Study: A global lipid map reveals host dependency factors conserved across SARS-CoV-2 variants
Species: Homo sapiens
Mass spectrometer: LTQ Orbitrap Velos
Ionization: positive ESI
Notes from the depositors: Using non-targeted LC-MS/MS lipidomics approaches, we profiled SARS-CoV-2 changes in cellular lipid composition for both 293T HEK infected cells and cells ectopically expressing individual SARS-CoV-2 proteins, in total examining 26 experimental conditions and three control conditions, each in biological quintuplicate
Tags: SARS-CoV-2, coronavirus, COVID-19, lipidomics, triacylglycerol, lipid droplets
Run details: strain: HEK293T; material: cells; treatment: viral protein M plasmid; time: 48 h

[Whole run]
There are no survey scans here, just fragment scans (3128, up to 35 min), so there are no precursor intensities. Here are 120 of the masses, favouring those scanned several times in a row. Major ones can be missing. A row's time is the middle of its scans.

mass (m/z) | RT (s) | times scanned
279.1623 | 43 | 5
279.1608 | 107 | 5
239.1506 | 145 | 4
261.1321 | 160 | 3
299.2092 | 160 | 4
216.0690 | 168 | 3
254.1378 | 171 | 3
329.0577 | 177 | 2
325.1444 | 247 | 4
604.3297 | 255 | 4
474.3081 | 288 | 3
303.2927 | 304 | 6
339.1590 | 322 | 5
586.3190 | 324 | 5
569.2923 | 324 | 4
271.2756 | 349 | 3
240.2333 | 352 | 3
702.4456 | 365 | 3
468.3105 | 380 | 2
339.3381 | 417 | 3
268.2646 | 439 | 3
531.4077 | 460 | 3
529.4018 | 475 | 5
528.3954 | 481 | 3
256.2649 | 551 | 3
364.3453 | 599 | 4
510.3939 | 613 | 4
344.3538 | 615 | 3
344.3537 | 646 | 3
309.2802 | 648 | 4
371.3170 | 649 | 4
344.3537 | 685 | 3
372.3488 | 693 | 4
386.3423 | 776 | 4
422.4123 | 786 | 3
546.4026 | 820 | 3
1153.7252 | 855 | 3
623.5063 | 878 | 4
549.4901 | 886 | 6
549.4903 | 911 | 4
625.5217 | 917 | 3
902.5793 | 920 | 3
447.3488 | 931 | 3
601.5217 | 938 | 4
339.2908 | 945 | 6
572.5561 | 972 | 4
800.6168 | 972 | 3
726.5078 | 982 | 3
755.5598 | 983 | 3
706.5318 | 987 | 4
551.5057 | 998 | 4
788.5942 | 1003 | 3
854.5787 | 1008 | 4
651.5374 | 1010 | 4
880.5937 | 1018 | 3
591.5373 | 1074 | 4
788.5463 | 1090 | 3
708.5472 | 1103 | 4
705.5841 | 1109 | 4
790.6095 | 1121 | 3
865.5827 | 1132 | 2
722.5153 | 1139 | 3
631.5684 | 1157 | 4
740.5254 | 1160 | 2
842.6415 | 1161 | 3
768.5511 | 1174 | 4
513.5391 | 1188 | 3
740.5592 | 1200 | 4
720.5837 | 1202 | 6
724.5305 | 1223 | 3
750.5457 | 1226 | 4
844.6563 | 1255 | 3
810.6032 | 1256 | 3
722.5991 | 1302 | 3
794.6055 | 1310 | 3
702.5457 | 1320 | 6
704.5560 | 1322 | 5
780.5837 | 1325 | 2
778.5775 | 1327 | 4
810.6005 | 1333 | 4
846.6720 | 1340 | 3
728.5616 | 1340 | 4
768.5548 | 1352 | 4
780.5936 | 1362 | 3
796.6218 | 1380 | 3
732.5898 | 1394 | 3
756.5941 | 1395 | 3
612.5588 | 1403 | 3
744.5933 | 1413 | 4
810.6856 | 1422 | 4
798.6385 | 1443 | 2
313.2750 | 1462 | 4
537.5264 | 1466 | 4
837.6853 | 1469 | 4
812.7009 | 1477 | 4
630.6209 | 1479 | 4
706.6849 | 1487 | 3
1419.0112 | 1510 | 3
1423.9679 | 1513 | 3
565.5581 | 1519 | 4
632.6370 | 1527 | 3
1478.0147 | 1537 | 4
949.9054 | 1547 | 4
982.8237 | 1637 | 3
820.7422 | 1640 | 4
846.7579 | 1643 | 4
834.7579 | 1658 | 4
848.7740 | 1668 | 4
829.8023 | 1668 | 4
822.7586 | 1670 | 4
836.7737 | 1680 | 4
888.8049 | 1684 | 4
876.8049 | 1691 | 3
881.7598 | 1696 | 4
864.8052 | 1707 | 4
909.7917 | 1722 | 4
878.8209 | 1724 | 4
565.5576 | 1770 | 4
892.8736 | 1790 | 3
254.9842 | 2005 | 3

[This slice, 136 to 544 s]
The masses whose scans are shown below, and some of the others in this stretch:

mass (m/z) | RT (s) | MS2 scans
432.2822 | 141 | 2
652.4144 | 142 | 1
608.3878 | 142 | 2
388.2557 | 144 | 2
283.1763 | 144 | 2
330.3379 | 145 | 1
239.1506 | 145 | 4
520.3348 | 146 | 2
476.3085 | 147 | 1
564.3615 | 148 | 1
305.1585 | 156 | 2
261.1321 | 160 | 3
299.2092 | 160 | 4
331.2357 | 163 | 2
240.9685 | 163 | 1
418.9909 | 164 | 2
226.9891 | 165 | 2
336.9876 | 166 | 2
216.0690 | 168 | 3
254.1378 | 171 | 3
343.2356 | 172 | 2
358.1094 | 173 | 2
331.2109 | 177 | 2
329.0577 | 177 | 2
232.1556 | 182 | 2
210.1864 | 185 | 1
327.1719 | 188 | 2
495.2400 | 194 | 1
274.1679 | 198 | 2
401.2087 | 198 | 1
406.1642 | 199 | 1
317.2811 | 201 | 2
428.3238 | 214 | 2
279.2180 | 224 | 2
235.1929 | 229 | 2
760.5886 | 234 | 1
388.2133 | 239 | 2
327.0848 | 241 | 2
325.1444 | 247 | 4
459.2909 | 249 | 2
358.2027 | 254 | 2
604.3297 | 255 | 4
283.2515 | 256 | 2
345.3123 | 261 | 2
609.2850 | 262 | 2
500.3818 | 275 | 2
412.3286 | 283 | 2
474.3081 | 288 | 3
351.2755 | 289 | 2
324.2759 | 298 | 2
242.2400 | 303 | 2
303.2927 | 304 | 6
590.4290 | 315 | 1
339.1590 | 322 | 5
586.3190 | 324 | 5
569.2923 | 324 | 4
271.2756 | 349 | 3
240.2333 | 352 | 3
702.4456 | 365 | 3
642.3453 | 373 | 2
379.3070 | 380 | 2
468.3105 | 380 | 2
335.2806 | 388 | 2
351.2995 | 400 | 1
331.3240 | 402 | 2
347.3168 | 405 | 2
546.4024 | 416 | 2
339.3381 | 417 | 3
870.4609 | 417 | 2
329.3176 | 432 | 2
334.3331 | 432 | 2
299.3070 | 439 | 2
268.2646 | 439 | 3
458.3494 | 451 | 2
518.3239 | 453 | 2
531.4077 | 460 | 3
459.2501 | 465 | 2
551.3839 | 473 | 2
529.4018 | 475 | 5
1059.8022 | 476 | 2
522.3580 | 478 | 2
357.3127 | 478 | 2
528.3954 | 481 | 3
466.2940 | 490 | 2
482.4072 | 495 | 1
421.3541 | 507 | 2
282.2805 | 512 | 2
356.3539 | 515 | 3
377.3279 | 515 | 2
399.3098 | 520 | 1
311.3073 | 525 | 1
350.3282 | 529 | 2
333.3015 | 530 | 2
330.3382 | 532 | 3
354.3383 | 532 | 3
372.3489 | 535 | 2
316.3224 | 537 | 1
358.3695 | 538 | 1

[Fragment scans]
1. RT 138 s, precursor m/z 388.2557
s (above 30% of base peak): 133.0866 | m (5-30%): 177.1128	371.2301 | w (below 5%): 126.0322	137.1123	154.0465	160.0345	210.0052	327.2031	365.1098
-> Likely Octaethylene glycol, OCCOCCOCCOCCOCCOCCOCCOCCO (C16H34O9, [M+NH4]+).
Structure candidates for C16H34O9 [M+NH4]+, most likely first:
  Octaethylene glycol, OCCOCCOCCOCCOCCOCCOCCOCCO: 90%
  none of these: 10%
Fragment ions:
  133.0866: C6H13O3+ from *CCOCCOCCO
  177.1128: C8H17O4+ from *CCOCCOCCOCCO
  327.2031: C14H31O8+ from *OCCOCCOCCOCCOCCOCCOCCO
  371.2301: C16H35O9+

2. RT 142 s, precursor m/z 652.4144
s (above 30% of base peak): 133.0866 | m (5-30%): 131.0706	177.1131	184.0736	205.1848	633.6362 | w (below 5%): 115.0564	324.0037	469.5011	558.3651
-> Likely HO-PEG14-OH, OCCOCCOCCOCCOCCOCCOCCOCCOCCOCCOCCOCCOCCOCCO (C28H58O15, [M+NH4]+).
Structure candidates for C28H58O15 [M+NH4]+, most likely first:
  HO-PEG14-OH, OCCOCCOCCOCCOCCOCCOCCOCCOCCOCCOCCOCCOCCOCCO: 77%
  none of these: 23%
Fragment ions:
  131.0706: C6H11O3+
  133.0866: C6H13O3+ from *CCOCCOCCO
  177.1131: C8H17O4+ from *CCOCCOCCOCCO

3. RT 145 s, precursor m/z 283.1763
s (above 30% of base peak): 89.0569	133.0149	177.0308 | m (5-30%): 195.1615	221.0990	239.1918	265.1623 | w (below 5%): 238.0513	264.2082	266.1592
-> The ion is C12H27O7+. A better scan would help confirm this. Much of the strong signal is not assigned to this ion.

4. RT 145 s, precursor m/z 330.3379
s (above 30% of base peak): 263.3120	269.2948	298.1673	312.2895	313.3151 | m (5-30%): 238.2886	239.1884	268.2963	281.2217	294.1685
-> Ion formula probably C20H44NO2+. Much of the strong signal is not assigned to this ion.

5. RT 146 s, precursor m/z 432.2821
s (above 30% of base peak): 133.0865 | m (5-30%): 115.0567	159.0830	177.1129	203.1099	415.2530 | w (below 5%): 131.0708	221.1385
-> Ion formula probably C18H42NO10+. This ion alone may not settle the call.
Fragment ions:
  133.0865: C6H13O3+
  177.1129: C8H17O4+
  221.1385: C10H21O5+

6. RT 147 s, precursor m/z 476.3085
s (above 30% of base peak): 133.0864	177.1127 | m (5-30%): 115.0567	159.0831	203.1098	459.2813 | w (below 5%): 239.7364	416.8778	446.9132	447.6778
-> C20H42O11, seen as [M+NH4]+; assigned to decaethylene glycol, OCCOCCOCCOCCOCCOCCOCCOCCOCCOCCO.
Structure candidates for C20H42O11 [M+NH4]+, most likely first:
  decaethylene glycol, OCCOCCOCCOCCOCCOCCOCCOCCOCCOCCO: 91%
  none of these: 9%
Fragment ions:
  133.0864: C6H13O3+ from *CCOCCOCCO
  177.1127: C8H17O4+ from *CCOCCOCCOCCO
  459.2813: C20H43O11+

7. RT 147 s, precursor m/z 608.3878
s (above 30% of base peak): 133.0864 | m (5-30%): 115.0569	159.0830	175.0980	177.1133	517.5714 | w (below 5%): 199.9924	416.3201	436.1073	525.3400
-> Likely HO-PEG13-OH, OCCOCCOCCOCCOCCOCCOCCOCCOCCOCCOCCOCCOCCO (C26H54O14, [M+NH4]+). A better scan would help confirm this.
Structure candidates for C26H54O14 [M+NH4]+, most likely first:
  HO-PEG13-OH, OCCOCCOCCOCCOCCOCCOCCOCCOCCOCCOCCOCCOCCO: 73%
  none of these: 27%
Fragment ions:
  133.0864: C6H13O3+ from *CCOCCOCCO
  175.0980: C8H15O4+
  177.1133: C8H17O4+ from *CCOCCOCCOCCO

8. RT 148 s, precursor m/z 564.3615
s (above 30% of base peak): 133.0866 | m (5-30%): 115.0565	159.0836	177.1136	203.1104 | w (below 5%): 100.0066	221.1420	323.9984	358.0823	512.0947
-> Likely dodecaethylene glycol, OCCOCCOCCOCCOCCOCCOCCOCCOCCOCCOCCOCCO (C24H50O13, [M+NH4]+).
Structure candidates for C24H50O13 [M+NH4]+, most likely first:
  dodecaethylene glycol, OCCOCCOCCOCCOCCOCCOCCOCCOCCOCCOCCOCCO: 73%
  none of these: 27%
Fragment ions:
  133.0866: C6H13O3+ from *CCOCCOCCO
  177.1136: C8H17O4+ from *CCOCCOCCOCCO

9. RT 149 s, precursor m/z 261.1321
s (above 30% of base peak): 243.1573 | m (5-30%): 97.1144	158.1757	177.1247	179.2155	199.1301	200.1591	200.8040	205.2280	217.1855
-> Ion formula probably C10H22NaO6+. A better scan would help confirm this. Much of the strong signal is not assigned to this ion.

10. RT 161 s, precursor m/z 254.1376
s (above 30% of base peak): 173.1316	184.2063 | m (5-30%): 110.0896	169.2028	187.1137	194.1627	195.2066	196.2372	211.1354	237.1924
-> Ion formula probably C11H21NNaO4+. This ion alone may not settle the call. Much of the strong signal is not assigned to this ion.

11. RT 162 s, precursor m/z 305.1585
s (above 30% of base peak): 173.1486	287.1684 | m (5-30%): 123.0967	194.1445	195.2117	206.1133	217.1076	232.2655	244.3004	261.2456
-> The ion is C12H26NaO7+. This ion alone may not settle the call. Much of the strong signal is not assigned to this ion.

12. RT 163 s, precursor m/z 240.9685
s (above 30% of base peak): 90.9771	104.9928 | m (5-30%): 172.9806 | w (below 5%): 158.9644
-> Probably not a sample metabolite as such: salt cluster ion, C4H5O6Na4+.

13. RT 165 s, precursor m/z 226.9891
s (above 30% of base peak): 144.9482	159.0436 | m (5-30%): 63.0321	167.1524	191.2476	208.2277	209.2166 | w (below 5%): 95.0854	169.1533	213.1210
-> Reads as inorganic or metal-containing ion. A better scan would help confirm this.

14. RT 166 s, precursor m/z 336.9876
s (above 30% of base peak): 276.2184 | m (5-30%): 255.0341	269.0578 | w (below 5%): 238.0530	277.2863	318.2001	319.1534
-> Reads as inorganic or metal-containing ion. A better scan would help confirm this.

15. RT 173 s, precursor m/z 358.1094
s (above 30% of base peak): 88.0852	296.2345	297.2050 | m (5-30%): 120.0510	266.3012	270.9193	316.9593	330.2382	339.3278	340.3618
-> Ion formula probably C16H22Cl2N3O2+. Much of the strong signal is not assigned to this ion.

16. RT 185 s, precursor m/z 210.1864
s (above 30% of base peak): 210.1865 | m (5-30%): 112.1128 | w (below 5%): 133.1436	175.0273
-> The ion is C13H24NO+.
Fragment ions:
  112.1128: C7H14N+
  210.1865: C13H24NO+ precursor

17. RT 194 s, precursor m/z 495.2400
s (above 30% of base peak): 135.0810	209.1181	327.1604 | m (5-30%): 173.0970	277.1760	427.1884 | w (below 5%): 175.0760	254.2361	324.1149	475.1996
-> C29H35O7+; most likely C29H34O7 as [M+H]+. No structure assigned.
Structure candidates for C29H34O7 [M+H]+, most likely first:
  CC(=O)c1ccc(OCC(O)COc2ccc(C(C)(C)c3ccc(OCC(O)CO)cc3)cc2)cc1 (in silico): 21%
  none of these: 79%
Fragment ions:
  135.0810: C9H11O+
  173.0970: C12H13O+
  209.1181: C12H17O3+
  327.1604: C20H23O4+

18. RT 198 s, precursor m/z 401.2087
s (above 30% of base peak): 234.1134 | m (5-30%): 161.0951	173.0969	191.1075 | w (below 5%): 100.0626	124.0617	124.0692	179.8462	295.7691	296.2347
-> Ion formula probably C22H29N2O5+.
Fragment ions:
  173.0969: C12H13O+
  191.1075: C12H15O2+
  234.1134: C13H16NO3+

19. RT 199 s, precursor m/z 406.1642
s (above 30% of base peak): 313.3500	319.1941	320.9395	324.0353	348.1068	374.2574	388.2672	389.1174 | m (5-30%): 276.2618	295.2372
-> Ion formula probably C22H25NNaO5+. This ion alone may not settle the call. Much of the strong signal is not assigned to this ion.

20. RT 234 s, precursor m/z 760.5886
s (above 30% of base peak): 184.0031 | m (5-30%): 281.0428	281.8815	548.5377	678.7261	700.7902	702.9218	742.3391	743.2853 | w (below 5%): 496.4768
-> Ion formula probably C42H83NO8P+.

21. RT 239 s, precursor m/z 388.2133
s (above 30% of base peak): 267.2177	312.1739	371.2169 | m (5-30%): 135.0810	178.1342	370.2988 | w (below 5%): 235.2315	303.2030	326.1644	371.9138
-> Ion formula probably C22H30NO5+.
Fragment ions:
  135.0810: C9H11O+
  312.1739: C20H24O3+•

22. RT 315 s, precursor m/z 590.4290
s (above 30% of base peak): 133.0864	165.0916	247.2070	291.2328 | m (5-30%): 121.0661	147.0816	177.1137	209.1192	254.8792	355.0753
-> Tentatively CCCCCCCCCc1ccc(OCCOCCOCCOCCOCCOCCOCCOCCO)cc1 or a related isomer (C31H56O9, [M+NH4]+).
Structure candidates for C31H56O9 [M+NH4]+, most likely first:
  CCCCCCCCCc1ccc(OCCOCCOCCOCCOCCOCCOCCOCCO)cc1: 29%
  CCC(C)CCC(CC)c1ccc(OCCOCCOCCOCCOCCOCCOCCOCCO)cc1: 4%
  CCCCCCC(C)(C)c1ccc(OCCOCCOCCOCCOCCOCCOCCOCCO)cc1: 4%
  CCCCC(CCCC)c1ccc(OCCOCCOCCOCCOCCOCCOCCOCCO)cc1: 3%
  none of these: 60%
Fragment ions:
  121.0661: C8H9O+
  147.0816: C10H11O+
  165.0916: C10H13O2+
  247.2070: C17H27O+
  291.2328: C19H31O2+

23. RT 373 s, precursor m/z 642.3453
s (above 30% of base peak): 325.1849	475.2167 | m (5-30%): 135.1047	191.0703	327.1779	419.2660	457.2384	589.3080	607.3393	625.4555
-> The ion is C39H48NO7+. A better scan would help confirm this. Much of the strong signal is not assigned to this ion.

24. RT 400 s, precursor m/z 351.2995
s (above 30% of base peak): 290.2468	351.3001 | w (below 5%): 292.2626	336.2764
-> Ion formula probably C19H40N2NaO2+.
Fragment ions:
  290.2468: C17H33NNaO+
  292.2626: C17H35NNaO+
  351.3001: C19H40N2NaO2+ precursor

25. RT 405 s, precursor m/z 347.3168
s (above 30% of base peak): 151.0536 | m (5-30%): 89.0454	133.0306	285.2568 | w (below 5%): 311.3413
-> The ion is C20H43O4+. A better scan would help confirm this.

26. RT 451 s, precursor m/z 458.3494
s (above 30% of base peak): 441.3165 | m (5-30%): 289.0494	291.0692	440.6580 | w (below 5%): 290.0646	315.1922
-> The ion is C25H48NO6+. A better scan would help confirm this.

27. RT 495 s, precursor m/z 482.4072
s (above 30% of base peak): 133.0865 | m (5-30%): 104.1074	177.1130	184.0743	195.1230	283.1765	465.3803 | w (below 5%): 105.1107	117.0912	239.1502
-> Ion formula probably C25H56NO7+. A better scan would help confirm this.
Fragment ions:
  117.0912: C6H13O2+
  195.1230: C8H19O5+
  239.1502: C10H23O6+
  283.1765: C12H27O7+
  465.3803: C25H53O7+

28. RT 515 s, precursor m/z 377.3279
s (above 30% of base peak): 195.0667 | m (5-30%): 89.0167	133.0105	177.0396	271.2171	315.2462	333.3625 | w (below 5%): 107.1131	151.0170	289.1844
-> The ion is C21H45O5+. A better scan would help confirm this. Much of the strong signal is not assigned to this ion.

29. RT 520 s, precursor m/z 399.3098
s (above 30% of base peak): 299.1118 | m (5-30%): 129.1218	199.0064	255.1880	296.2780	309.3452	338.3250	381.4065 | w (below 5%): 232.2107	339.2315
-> The ion is C21H44NaO5+. This ion alone may not settle the call. Much of the strong signal is not assigned to this ion.

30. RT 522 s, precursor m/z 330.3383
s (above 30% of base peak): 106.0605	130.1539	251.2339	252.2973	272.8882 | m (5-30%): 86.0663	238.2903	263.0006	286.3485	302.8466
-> Ion formula probably C20H44NO2+. Much of the strong signal is not assigned to this ion.

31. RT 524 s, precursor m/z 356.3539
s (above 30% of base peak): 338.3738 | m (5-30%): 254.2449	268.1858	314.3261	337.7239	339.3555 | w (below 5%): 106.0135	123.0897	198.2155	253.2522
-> Ion formula probably C22H46NO2+. Much of the strong signal is not assigned to this ion.

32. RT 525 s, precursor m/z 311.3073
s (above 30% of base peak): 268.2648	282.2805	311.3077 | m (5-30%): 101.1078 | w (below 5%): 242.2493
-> C19H39N2O+; most likely C19H38N2O as [M+H]+. No structure assigned.
Fragment ions:
  101.1078: C5H13N2+
  242.2493: C15H32NO+
  268.2648: C17H34NO+
  282.2805: C18H36NO+
  311.3077: C19H39N2O+ precursor

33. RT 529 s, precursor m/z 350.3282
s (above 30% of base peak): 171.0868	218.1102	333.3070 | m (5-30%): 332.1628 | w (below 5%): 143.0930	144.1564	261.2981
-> Ion formula probably C19H44NO4+. This ion alone may not settle the call. Much of the strong signal is not assigned to this ion.

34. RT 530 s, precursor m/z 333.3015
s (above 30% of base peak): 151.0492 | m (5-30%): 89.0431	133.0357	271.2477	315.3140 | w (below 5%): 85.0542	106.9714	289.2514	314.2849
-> The ion is C19H41O4+. A better scan would help confirm this. Much of the strong signal is not assigned to this ion.

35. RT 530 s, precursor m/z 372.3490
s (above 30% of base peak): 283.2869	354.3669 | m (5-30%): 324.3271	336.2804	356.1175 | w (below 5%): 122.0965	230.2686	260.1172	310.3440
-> Ion formula probably C22H46NO3+. Much of the strong signal is not assigned to this ion.

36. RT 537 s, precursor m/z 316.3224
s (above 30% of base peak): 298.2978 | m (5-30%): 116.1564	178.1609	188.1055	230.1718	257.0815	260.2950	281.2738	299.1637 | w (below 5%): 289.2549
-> Ion formula probably C19H42NO2+. Much of the strong signal is not assigned to this ion.

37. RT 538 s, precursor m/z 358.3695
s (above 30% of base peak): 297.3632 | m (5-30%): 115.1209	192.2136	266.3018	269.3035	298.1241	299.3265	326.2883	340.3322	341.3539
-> Ion formula probably C22H48NO2+. Much of the strong signal is not assigned to this ion.

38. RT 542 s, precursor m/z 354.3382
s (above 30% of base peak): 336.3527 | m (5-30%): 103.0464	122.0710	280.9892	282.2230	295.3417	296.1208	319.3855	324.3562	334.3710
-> Ion formula probably C22H44NO2+. A better scan would help confirm this. Much of the strong signal is not assigned to this ion.

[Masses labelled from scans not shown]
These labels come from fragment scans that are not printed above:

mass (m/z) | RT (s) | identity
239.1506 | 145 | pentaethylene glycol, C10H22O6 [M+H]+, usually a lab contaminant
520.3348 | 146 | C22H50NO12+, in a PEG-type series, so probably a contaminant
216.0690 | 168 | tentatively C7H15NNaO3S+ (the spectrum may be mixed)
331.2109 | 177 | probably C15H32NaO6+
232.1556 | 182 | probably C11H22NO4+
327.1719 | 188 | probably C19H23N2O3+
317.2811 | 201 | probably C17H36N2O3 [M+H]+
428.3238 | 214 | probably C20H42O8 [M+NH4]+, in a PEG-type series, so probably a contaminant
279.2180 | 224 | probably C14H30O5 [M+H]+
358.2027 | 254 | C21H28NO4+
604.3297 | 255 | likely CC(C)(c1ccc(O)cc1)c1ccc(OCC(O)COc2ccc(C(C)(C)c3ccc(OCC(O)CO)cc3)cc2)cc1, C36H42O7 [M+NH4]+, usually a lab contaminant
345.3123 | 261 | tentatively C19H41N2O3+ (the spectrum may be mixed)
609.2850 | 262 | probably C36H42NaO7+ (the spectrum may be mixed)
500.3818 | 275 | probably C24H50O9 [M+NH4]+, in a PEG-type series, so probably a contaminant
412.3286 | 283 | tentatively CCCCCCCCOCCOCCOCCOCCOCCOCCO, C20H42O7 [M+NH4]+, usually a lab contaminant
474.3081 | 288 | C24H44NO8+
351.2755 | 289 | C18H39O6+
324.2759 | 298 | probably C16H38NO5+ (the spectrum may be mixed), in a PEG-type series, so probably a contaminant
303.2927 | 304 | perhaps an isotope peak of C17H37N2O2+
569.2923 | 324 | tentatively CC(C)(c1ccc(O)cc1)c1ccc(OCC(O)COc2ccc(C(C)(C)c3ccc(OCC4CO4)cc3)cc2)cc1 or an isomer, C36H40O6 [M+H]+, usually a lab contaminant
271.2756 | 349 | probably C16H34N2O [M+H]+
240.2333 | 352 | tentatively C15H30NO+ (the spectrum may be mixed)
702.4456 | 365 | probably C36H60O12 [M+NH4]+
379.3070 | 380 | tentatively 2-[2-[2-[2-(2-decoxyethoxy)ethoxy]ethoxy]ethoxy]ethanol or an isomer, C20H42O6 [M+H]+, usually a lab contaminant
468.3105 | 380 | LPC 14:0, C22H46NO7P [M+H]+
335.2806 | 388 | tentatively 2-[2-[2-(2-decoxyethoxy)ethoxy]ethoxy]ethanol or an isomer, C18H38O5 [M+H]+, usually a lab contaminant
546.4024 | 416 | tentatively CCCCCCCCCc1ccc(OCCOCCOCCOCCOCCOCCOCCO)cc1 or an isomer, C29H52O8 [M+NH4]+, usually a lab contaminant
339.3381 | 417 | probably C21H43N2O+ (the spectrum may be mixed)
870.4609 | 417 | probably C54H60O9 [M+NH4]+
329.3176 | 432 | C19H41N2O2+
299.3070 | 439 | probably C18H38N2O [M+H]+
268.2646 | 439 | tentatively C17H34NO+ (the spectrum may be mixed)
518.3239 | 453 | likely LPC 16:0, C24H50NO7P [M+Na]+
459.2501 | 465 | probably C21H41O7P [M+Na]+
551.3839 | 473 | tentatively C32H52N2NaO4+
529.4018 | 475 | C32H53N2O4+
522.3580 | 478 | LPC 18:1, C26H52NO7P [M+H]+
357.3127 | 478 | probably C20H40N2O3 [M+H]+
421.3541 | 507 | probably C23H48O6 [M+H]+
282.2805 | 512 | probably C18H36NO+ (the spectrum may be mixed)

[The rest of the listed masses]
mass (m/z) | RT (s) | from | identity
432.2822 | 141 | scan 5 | tentatively C18H42NO10+, in a PEG-type series, so probably a contaminant
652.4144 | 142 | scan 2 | likely HO-PEG14-OH, C28H58O15 [M+NH4]+, usually a lab contaminant
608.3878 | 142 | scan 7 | likely HO-PEG13-OH, C26H54O14 [M+NH4]+, usually a lab contaminant
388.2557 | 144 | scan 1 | likely Octaethylene glycol, C16H34O9 [M+NH4]+, usually a lab contaminant
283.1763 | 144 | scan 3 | probably C12H27O7+ (the spectrum may be mixed)
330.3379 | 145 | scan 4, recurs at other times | tentatively C20H44NO2+ (the spectrum may be mixed) (perhaps background, or a peak's tail)
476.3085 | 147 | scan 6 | decaethylene glycol, C20H42O11 [M+NH4]+, usually a lab contaminant
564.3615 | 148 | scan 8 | likely dodecaethylene glycol, C24H50O13 [M+NH4]+, usually a lab contaminant
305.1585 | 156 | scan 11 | probably C12H26NaO7+ (the spectrum may be mixed)
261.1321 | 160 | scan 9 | tentatively C10H22NaO6+ (the spectrum may be mixed)
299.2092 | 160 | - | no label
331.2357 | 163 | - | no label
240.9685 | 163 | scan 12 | probably a salt cluster ion
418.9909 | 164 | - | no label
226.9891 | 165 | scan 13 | probably an inorganic or metal-containing ion
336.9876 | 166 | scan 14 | probably an inorganic or metal-containing ion
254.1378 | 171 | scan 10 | tentatively C11H21NNaO4+ (the spectrum may be mixed)
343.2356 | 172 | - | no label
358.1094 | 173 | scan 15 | tentatively C16H22Cl2N3O2+ (the spectrum may be mixed)
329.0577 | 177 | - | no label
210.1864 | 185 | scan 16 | C13H24NO+
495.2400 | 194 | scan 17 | probably C29H34O7 [M+H]+
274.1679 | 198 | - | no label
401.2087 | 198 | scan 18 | tentatively C22H29N2O5+
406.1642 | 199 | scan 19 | tentatively C22H25NNaO5+ (the spectrum may be mixed)
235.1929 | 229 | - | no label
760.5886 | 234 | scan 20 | tentatively C42H83NO8P+
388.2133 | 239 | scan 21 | tentatively C22H30NO5+
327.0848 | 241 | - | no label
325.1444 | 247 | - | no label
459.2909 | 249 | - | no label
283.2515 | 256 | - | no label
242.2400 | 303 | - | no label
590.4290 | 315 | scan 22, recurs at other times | tentatively CCCCCCCCCc1ccc(OCCOCCOCCOCCOCCOCCOCCOCCO)cc1 or an isomer, C31H56O9 [M+NH4]+, usually a lab contaminant (perhaps background, or a peak's tail)
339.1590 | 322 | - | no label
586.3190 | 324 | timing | probably [M+NH4]+ of the molecule that gives 569.2923 (C36H40O6), usually a lab contaminant
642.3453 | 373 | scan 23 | probably C39H48NO7+ (the spectrum may be mixed)
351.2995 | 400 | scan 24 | tentatively C19H40N2NaO2+
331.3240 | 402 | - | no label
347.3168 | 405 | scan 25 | probably C20H43O4+
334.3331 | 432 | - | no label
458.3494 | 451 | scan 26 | probably C25H48NO6+
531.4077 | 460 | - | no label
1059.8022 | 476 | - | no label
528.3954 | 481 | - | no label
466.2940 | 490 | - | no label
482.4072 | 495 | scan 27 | tentatively C25H56NO7+
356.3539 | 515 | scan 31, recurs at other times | tentatively C22H46NO2+ (the spectrum may be mixed) (perhaps background, or a peak's tail)
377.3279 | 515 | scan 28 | probably C21H45O5+ (the spectrum may be mixed)
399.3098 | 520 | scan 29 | probably C21H44NaO5+ (the spectrum may be mixed)
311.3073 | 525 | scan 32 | probably C19H38N2O [M+H]+
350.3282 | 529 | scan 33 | tentatively C19H44NO4+ (the spectrum may be mixed)
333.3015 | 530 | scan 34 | probably C19H41O4+ (the spectrum may be mixed)
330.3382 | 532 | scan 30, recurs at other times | tentatively C20H44NO2+ (the spectrum may be mixed) (perhaps background, or a peak's tail)
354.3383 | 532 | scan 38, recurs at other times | tentatively C22H44NO2+ (the spectrum may be mixed) (perhaps background, or a peak's tail)
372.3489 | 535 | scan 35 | tentatively C22H46NO3+ (the spectrum may be mixed)
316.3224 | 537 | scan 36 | tentatively C19H42NO2+ (the spectrum may be mixed)
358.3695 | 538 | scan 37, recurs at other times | tentatively C22H48NO2+ (the spectrum may be mixed) (perhaps background, or a peak's tail)

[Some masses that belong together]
- At 324 s, 2 masses probably come from one molecule, tentatively CC(C)(c1ccc(O)cc1)c1ccc(OCC(O)COc2ccc(C(C)(C)c3ccc(OCC4CO4)cc3)cc2)cc1 or an isomer (C36H40O6), usually a lab contaminant: 569.2923 [M+H]+ and 586.3190 [M+NH4]+.